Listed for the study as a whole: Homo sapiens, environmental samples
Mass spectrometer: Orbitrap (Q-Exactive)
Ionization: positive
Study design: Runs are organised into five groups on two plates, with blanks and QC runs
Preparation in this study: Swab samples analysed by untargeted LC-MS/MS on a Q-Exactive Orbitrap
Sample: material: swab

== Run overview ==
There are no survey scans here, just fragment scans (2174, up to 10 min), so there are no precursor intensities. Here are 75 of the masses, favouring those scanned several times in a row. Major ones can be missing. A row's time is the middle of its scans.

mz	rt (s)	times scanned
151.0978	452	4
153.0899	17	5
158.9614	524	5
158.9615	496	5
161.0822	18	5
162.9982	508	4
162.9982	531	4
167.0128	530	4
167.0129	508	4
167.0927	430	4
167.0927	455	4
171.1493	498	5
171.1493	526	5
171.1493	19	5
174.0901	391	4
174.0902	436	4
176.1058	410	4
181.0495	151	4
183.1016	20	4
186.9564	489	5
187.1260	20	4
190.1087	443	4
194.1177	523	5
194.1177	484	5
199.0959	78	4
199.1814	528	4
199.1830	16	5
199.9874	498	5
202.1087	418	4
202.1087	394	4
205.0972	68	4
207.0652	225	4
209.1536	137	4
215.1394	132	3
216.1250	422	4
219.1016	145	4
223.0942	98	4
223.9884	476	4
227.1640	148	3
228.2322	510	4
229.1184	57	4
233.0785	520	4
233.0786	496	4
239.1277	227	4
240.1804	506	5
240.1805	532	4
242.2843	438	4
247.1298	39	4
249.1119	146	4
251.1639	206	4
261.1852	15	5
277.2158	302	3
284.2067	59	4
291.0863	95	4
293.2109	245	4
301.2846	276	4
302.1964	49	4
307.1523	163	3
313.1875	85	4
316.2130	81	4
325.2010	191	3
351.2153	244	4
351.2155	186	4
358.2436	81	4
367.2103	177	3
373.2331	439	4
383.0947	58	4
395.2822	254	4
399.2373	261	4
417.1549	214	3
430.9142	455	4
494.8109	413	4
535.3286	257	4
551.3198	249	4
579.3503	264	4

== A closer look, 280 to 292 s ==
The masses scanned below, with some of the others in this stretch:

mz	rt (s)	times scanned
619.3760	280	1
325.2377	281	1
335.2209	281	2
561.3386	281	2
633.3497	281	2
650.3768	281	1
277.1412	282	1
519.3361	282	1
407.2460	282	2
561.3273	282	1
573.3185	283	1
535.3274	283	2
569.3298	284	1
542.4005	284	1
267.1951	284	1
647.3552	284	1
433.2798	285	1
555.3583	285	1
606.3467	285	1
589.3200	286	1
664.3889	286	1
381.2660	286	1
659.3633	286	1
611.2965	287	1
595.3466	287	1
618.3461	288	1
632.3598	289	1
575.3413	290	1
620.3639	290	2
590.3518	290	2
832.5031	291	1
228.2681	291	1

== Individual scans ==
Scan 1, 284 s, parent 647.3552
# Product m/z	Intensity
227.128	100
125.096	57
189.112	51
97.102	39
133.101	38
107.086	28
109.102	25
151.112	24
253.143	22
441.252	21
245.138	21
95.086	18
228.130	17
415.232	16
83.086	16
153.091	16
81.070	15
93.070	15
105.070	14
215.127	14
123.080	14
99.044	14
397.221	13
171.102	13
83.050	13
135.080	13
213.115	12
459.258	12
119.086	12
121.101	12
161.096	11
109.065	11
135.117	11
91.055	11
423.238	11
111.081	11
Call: By mass alone: 171.102 C9H15O3+, 151.112 C10H15O+, 135.117 C10H15+, 133.101 C10H13+, 125.096 C8H13O+, 121.101 C9H13+, 119.086 C9H11+, 111.081 C7H11O+, 109.102 C8H13+, 109.065 C7H9O+, 107.086 C8H11+, 105.070 C8H9+, 99.044 C5H7O2+, 97.102 C7H13+, 95.086 C7H11+, 93.070 C7H9+, 91.055 C7H7+, 83.086 C6H11+, 83.050 C5H7O+, 81.070 C6H9+.

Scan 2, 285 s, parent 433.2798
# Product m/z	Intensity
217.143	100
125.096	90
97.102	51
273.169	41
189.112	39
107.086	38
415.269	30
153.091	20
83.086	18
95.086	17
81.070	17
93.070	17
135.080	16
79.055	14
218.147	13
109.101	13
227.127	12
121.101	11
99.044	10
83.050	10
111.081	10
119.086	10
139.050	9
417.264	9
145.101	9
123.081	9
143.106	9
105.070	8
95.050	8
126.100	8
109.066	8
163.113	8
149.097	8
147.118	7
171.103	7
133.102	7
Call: Best ion formula, uncertain: C22H41O8+. Confidence 0.88.
Peak formulas, by exact mass:
- 79.055 C6H7+
- 81.070 C6H9+
- 83.050 C5H7O+
- 83.086 C6H11+
- 93.070 C7H9+
- 95.050 C6H7O+
- 95.086 C7H11+
- 97.102 C7H13+
- 99.044 C5H7O2+
- 105.070 C8H9+
- 107.086 C8H11+
- 109.066 C7H9O+
- 109.101 C8H13+
- 111.081 C7H11O+
- 119.086 C9H11+
- 121.101 C9H13+
- 125.096 C8H13O+
- 133.102 C10H13+
- 135.080 C9H11O+
- 143.106 C8H15O2+
- 145.101 C11H13+
- 147.118 C11H15+
- 149.097 C10H13O+
- 153.091 C9H13O2+
- 163.113 C11H15O+
- 189.112 C9H17O4+
- 217.143 C11H21O4+
- 227.127 C12H19O4+
- 273.169 C14H25O5+ (C8H16O3 lost)
- 415.269 C22H39O7+ (H2O lost)

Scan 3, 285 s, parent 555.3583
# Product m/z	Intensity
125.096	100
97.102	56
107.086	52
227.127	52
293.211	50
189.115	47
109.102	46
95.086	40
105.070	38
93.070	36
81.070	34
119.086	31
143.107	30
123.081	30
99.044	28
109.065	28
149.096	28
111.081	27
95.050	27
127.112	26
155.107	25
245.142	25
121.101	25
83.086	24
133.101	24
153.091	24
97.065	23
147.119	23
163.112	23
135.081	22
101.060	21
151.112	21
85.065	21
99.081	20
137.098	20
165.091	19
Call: By mass alone: 155.107 C9H15O2+, 151.112 C10H15O+, 149.096 C10H13O+, 143.107 C8H15O2+, 135.081 C9H11O+, 133.101 C10H13+, 127.112 C8H15O+, 125.096 C8H13O+, 121.101 C9H13+, 119.086 C9H11+, 111.081 C7H11O+, 109.102 C8H13+, 109.065 C7H9O+, 107.086 C8H11+, 105.070 C8H9+, 101.060 C5H9O2+, 99.081 C6H11O+, 99.044 C5H7O2+, 97.102 C7H13+, 97.065 C6H9O+, 95.086 C7H11+, 95.050 C6H7O+, 93.070 C7H9+, 85.065 C5H9O+, 83.086 C6H11+, 81.070 C6H9+. Ranked ion formulas (unconfirmed): C36H47N2O3+, score 0.29.

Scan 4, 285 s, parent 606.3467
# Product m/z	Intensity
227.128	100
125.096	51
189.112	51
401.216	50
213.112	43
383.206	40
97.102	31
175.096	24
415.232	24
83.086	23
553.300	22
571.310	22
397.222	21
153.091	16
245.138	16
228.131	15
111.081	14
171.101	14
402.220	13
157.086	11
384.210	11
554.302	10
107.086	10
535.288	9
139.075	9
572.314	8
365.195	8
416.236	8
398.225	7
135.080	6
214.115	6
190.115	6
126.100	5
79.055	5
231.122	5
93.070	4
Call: Best ion formula, uncertain: C29H52NO12+.
Peak formulas, by exact mass:
- 79.055 C6H7+
- 83.086 C6H11+
- 93.070 C7H9+
- 97.102 C7H13+
- 107.086 C8H11+
- 111.081 C7H11O+
- 125.096 C8H13O+
- 135.080 C9H11O+
- 139.075 C8H11O2+
- 153.091 C9H13O2+
- 157.086 C8H13O3+
- 171.101 C9H15O3+
- 175.096 C8H15O4+
- 189.112 C9H17O4+
- 213.112 C11H17O4+
- 227.128 C12H19O4+
- 231.122 C11H19O5+
- 245.138 C12H21O5+
- 383.206 C20H31O7+
- 397.222 C21H33O7+
- 401.216 C20H33O8+
- 415.232 C21H35O8+ (C8H17NO4 lost)
- 535.288 C29H43O9+
- 553.300 C29H45O10+ (2 H2O + NH3 lost)
- 571.310 C29H47O11+ (H2O + NH3 lost)

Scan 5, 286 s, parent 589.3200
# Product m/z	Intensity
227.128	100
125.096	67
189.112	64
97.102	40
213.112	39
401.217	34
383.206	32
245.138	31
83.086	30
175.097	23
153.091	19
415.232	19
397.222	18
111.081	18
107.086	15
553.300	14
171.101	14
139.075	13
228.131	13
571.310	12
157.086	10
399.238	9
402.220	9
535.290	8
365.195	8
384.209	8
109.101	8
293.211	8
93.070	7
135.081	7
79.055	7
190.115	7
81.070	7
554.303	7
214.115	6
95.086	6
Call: Best ion formula, uncertain: C29H49O12+.
Peak formulas, by exact mass:
- 79.055 C6H7+
- 81.070 C6H9+
- 83.086 C6H11+
- 93.070 C7H9+
- 95.086 C7H11+
- 97.102 C7H13+
- 107.086 C8H11+
- 109.101 C8H13+
- 111.081 C7H11O+
- 125.096 C8H13O+
- 135.081 C9H11O+
- 139.075 C8H11O2+
- 153.091 C9H13O2+
- 157.086 C8H13O3+
- 171.101 C9H15O3+
- 175.097 C8H15O4+
- 189.112 C9H17O4+
- 213.112 C11H17O4+
- 227.128 C12H19O4+
- 245.138 C12H21O5+
- 293.211 C18H29O3+
- 365.195 C20H29O6+
- 383.206 C20H31O7+
- 397.222 C21H33O7+ (C8H16O5 lost)
- 399.238 C21H35O7+ (C8H14O5 lost)
- 401.217 C20H33O8+ (C9H16O4 lost)
- 415.232 C21H35O8+ (C8H14O4 lost)
- 535.290 C29H43O9+ (3 H2O lost)
- 553.300 C29H45O10+ (2 H2O lost)
- 571.310 C29H47O11+ (H2O lost)

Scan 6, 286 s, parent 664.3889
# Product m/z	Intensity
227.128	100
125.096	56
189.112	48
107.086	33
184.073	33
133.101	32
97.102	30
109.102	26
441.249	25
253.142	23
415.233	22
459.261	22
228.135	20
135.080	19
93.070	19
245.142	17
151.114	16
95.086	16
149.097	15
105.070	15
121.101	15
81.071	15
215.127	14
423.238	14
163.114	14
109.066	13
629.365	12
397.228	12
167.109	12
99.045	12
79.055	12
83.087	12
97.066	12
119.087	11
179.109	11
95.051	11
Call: By mass alone: 149.097 C10H13O+, 135.080 C9H11O+, 133.101 C10H13+, 125.096 C8H13O+, 121.101 C9H13+, 109.102 C8H13+, 107.086 C8H11+, 105.070 C8H9+, 97.102 C7H13+, 95.086 C7H11+, 93.070 C7H9+. Ranked ion formulas (unconfirmed): C32H58NO13+, score 0.42.

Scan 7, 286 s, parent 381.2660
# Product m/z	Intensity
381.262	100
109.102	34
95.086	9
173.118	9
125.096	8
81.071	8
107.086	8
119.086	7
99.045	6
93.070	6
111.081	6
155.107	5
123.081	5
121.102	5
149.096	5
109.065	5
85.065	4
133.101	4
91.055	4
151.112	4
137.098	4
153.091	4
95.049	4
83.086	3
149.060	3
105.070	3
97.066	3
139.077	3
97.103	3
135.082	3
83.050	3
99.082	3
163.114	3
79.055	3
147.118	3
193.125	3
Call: Best ion formula, uncertain: C22H37O5+. Confidence 0.64.
Peak formulas, by exact mass:
- 81.071 C6H9+
- 83.086 C6H11+
- 85.065 C5H9O+
- 91.055 C7H7+
- 93.070 C7H9+
- 95.049 C6H7O+
- 95.086 C7H11+
- 99.045 C5H7O2+
- 105.070 C8H9+
- 107.086 C8H11+
- 109.065 C7H9O+
- 109.102 C8H13+
- 111.081 C7H11O+
- 119.086 C9H11+
- 121.102 C9H13+
- 125.096 C8H13O+
- 133.101 C10H13+
- 149.060 C9H9O2+
- 149.096 C10H13O+
- 151.112 C10H15O+
- 153.091 C9H13O2+
- 155.107 C9H15O2+
- 173.118 C9H17O3+
- 381.262 C22H37O5+ precursor

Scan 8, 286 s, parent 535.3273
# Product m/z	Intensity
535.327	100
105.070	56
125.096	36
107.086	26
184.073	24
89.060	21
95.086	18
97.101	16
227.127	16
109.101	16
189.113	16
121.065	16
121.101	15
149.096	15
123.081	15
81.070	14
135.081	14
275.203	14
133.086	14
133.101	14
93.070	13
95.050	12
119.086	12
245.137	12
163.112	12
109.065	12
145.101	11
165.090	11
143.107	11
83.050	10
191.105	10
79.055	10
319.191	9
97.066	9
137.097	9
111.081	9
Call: By mass alone: 163.112 C11H15O+, 149.096 C10H13O+, 145.101 C11H13+, 143.107 C8H15O2+, 135.081 C9H11O+, 133.101 C10H13+, 133.086 C6H13O3+, 125.096 C8H13O+, 121.101 C9H13+, 121.065 C8H9O+, 119.086 C9H11+, 109.101 C8H13+, 109.065 C7H9O+, 107.086 C8H11+, 105.070 C8H9+, 97.101 C7H13+, 95.086 C7H11+, 95.050 C6H7O+, 93.070 C7H9+, 89.060 C4H9O2+, 83.050 C5H7O+, 81.070 C6H9+, 79.055 C6H7+.

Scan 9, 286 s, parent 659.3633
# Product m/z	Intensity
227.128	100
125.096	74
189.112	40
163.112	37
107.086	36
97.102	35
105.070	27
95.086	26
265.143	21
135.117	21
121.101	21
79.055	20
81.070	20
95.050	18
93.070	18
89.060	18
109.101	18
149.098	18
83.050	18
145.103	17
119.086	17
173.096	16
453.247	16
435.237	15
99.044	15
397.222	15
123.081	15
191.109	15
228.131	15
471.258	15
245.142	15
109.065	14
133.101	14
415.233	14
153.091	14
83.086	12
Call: Best ion formula, uncertain: C31H56NaO13+. This spectrum alone may not be enough to confirm it. Confidence 0.66.
Peak formulas, by exact mass:
- 79.055 C6H7+
- 81.070 C6H9+
- 83.050 C5H7O+
- 83.086 C6H11+
- 89.060 C4H9O2+
- 93.070 C7H9+
- 95.050 C6H7O+
- 95.086 C7H11+
- 97.102 C7H13+
- 99.044 C5H7O2+
- 105.070 C8H9+
- 107.086 C8H11+
- 109.065 C7H9O+
- 109.101 C8H13+
- 119.086 C9H11+
- 121.101 C9H13+
- 125.096 C8H13O+
- 133.101 C10H13+
- 135.117 C10H15+
- 153.091 C9H13O2+
- 163.112 C11H15O+
- 173.096 C12H13O+
- 189.112 C9H17O4+
- 227.128 C12H19O4+
- 265.143 C15H21O4+
- 397.222 C21H33O7+
- 415.233 C21H35O8+
- 435.237 C22H36NaO7+
- 453.247 C22H38NaO8+

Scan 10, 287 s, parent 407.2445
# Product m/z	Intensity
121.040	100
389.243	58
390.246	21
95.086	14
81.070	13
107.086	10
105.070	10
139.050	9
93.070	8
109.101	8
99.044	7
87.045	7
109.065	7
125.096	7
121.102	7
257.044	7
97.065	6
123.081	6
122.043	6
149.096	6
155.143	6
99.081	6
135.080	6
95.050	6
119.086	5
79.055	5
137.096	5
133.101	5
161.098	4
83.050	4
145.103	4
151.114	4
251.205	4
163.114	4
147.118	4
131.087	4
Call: By mass alone: 155.143 C10H19O+, 149.096 C10H13O+, 139.050 C6H7N2O2+, 135.080 C9H11O+, 125.096 C8H13O+, 121.102 C9H13+, 119.086 C9H11+, 109.101 C8H13+, 109.065 C7H9O+, 107.086 C8H11+, 105.070 C8H9+, 99.081 C6H11O+, 99.044 C5H7O2+, 97.065 C6H9O+, 95.086 C7H11+, 95.050 C6H7O+, 93.070 C7H9+, 87.045 C4H7O2+, 81.070 C6H9+, 79.055 C6H7+.

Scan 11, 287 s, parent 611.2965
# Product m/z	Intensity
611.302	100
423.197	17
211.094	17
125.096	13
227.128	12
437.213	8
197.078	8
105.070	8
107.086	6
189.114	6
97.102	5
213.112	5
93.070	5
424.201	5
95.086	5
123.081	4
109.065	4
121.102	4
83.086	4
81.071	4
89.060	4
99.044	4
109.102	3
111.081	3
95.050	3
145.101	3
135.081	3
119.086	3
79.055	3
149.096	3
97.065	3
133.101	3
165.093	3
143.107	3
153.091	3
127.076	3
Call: By mass alone: 153.091 C9H13O2+, 149.096 C10H13O+, 145.101 C11H13+, 143.107 C8H15O2+, 135.081 C9H11O+, 133.101 C10H13+, 127.076 C7H11O2+, 125.096 C8H13O+, 121.102 C9H13+, 119.086 C9H11+, 111.081 C7H11O+, 109.102 C8H13+, 109.065 C7H9O+, 107.086 C8H11+, 105.070 C8H9+, 99.044 C5H7O2+, 97.102 C7H13+, 97.065 C6H9O+, 95.086 C7H11+, 95.050 C6H7O+, 93.070 C7H9+, 89.060 C4H9O2+, 83.086 C6H11+, 81.071 C6H9+, 79.055 C6H7+.

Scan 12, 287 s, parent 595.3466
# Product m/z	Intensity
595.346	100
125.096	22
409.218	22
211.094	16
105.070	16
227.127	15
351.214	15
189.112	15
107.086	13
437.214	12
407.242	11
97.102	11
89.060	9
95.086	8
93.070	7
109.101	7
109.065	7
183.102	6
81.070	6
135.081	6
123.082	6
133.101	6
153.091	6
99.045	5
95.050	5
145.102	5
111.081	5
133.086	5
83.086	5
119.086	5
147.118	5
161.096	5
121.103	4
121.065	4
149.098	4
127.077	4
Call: Best ion formula, uncertain: C30H52NaO10+.
Peak formulas, by exact mass:
- 81.070 C6H9+
- 83.086 C6H11+
- 89.060 C4H9O2+
- 93.070 C7H9+
- 95.050 C6H7O+
- 95.086 C7H11+
- 97.102 C7H13+
- 99.045 C5H7O2+
- 105.070 C8H9+
- 107.086 C8H11+
- 109.065 C7H9O+
- 109.101 C8H13+
- 111.081 C7H11O+
- 119.086 C9H11+
- 121.065 C8H9O+
- 125.096 C8H13O+
- 133.086 C6H13O3+
- 133.101 C10H13+
- 135.081 C9H11O+
- 145.102 C11H13+
- 153.091 C9H13O2+
- 161.096 C11H13O+
- 183.102 C10H15O3+
- 189.112 C9H17O4+
- 211.094 C9H16NaO4+
- 227.127 C12H19O4+
- 351.214 C18H32NaO5+
- 437.214 C21H34NaO8+ (C9H18O2 lost)
- 595.346 C30H52NaO10+ precursor

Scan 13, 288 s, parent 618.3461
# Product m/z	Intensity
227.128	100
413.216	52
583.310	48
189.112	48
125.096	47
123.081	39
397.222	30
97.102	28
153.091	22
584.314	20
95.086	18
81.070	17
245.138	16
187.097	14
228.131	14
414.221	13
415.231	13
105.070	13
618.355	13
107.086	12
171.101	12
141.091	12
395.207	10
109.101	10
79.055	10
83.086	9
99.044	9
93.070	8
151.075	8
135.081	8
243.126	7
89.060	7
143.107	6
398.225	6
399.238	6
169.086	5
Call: Best ion formula, uncertain: C30H52NO12+. This ion alone may not settle the call. Confidence 0.50.
Peak formulas, by exact mass:
- 79.055 C6H7+
- 81.070 C6H9+
- 83.086 C6H11+
- 89.060 C4H9O2+
- 93.070 C7H9+
- 95.086 C7H11+
- 97.102 C7H13+
- 99.044 C5H7O2+
- 105.070 C8H9+
- 107.086 C8H11+
- 109.101 C8H13+
- 125.096 C8H13O+
- 135.081 C9H11O+
- 141.091 C8H13O2+
- 143.107 C8H15O2+
- 151.075 C9H11O2+
- 153.091 C9H13O2+
- 169.086 C9H13O3+
- 171.101 C9H15O3+
- 187.097 C9H15O4+
- 189.112 C9H17O4+
- 227.128 C12H19O4+
- 245.138 C12H21O5+
- 395.207 C21H31O7+
- 397.222 C21H33O7+
- 399.238 C21H35O7+
- 413.216 C21H33O8+
- 415.231 C21H35O8+
- 583.310 C30H47O11+ (H2O + NH3 lost)
- 618.355 C30H52NO12+ precursor

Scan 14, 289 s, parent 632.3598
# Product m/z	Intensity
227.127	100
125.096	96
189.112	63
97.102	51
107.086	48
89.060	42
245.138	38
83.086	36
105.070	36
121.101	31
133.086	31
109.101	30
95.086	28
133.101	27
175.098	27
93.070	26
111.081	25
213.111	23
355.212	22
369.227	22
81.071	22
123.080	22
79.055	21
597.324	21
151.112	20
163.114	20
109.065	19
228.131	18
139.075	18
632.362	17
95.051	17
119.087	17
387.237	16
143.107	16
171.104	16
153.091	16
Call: Neutral losses: H2O + NH3 to 597.324. By mass alone: 151.112 C10H15O+, 143.107 C8H15O2+, 133.101 C10H13+, 133.086 C6H13O3+, 125.096 C8H13O+, 121.101 C9H13+, 111.081 C7H11O+, 109.101 C8H13+, 109.065 C7H9O+, 107.086 C8H11+, 105.070 C8H9+, 97.102 C7H13+, 95.086 C7H11+, 93.070 C7H9+, 89.060 C4H9O2+, 83.086 C6H11+, 81.071 C6H9+, 79.055 C6H7+.

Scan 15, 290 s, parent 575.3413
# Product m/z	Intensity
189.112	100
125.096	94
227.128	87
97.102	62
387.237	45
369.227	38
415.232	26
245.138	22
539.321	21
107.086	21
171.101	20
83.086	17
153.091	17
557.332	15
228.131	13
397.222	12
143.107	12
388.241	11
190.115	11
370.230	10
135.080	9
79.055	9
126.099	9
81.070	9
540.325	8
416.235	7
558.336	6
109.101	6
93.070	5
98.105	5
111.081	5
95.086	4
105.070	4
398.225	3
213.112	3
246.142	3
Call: Best ion formula, uncertain: C29H51O11+.
Peak formulas, by exact mass:
- 79.055 C6H7+
- 81.070 C6H9+
- 83.086 C6H11+
- 93.070 C7H9+
- 97.102 C7H13+
- 107.086 C8H11+
- 109.101 C8H13+
- 111.081 C7H11O+
- 125.096 C8H13O+
- 135.080 C9H11O+
- 143.107 C8H15O2+
- 153.091 C9H13O2+
- 171.101 C9H15O3+
- 189.112 C9H17O4+
- 227.128 C12H19O4+
- 245.138 C12H21O5+
- 369.227 C20H33O6+
- 387.237 C20H35O7+ (C9H16O4 lost)
- 397.222 C21H33O7+ (C8H18O4 lost)
- 415.232 C21H35O8+ (C8H16O3 lost)
- 539.321 C29H47O9+ (2 H2O lost)
- 557.332 C29H49O10+ (H2O lost)

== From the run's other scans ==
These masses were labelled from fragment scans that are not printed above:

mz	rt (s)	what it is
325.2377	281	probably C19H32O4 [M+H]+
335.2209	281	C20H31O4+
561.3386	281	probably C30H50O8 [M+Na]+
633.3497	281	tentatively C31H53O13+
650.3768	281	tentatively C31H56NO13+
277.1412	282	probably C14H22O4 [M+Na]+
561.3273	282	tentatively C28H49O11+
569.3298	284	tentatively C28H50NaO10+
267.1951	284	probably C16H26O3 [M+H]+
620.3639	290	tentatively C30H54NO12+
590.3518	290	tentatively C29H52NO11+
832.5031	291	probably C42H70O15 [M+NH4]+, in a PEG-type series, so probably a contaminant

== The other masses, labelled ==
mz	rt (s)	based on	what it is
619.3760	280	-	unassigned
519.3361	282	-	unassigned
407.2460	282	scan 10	unassigned
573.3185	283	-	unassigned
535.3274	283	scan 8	unassigned
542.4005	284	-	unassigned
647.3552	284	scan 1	unassigned
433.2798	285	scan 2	tentatively C22H41O8+
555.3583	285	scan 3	unassigned
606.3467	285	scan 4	tentatively C29H52NO12+
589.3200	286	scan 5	tentatively C29H49O12+
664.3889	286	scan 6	unassigned
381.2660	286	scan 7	tentatively C22H37O5+
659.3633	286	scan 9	tentatively C31H56NaO13+
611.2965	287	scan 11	unassigned
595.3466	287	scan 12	tentatively C30H52NaO10+
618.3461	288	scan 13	tentatively C30H52NO12+
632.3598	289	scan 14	unassigned
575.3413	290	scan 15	tentatively C29H51O11+
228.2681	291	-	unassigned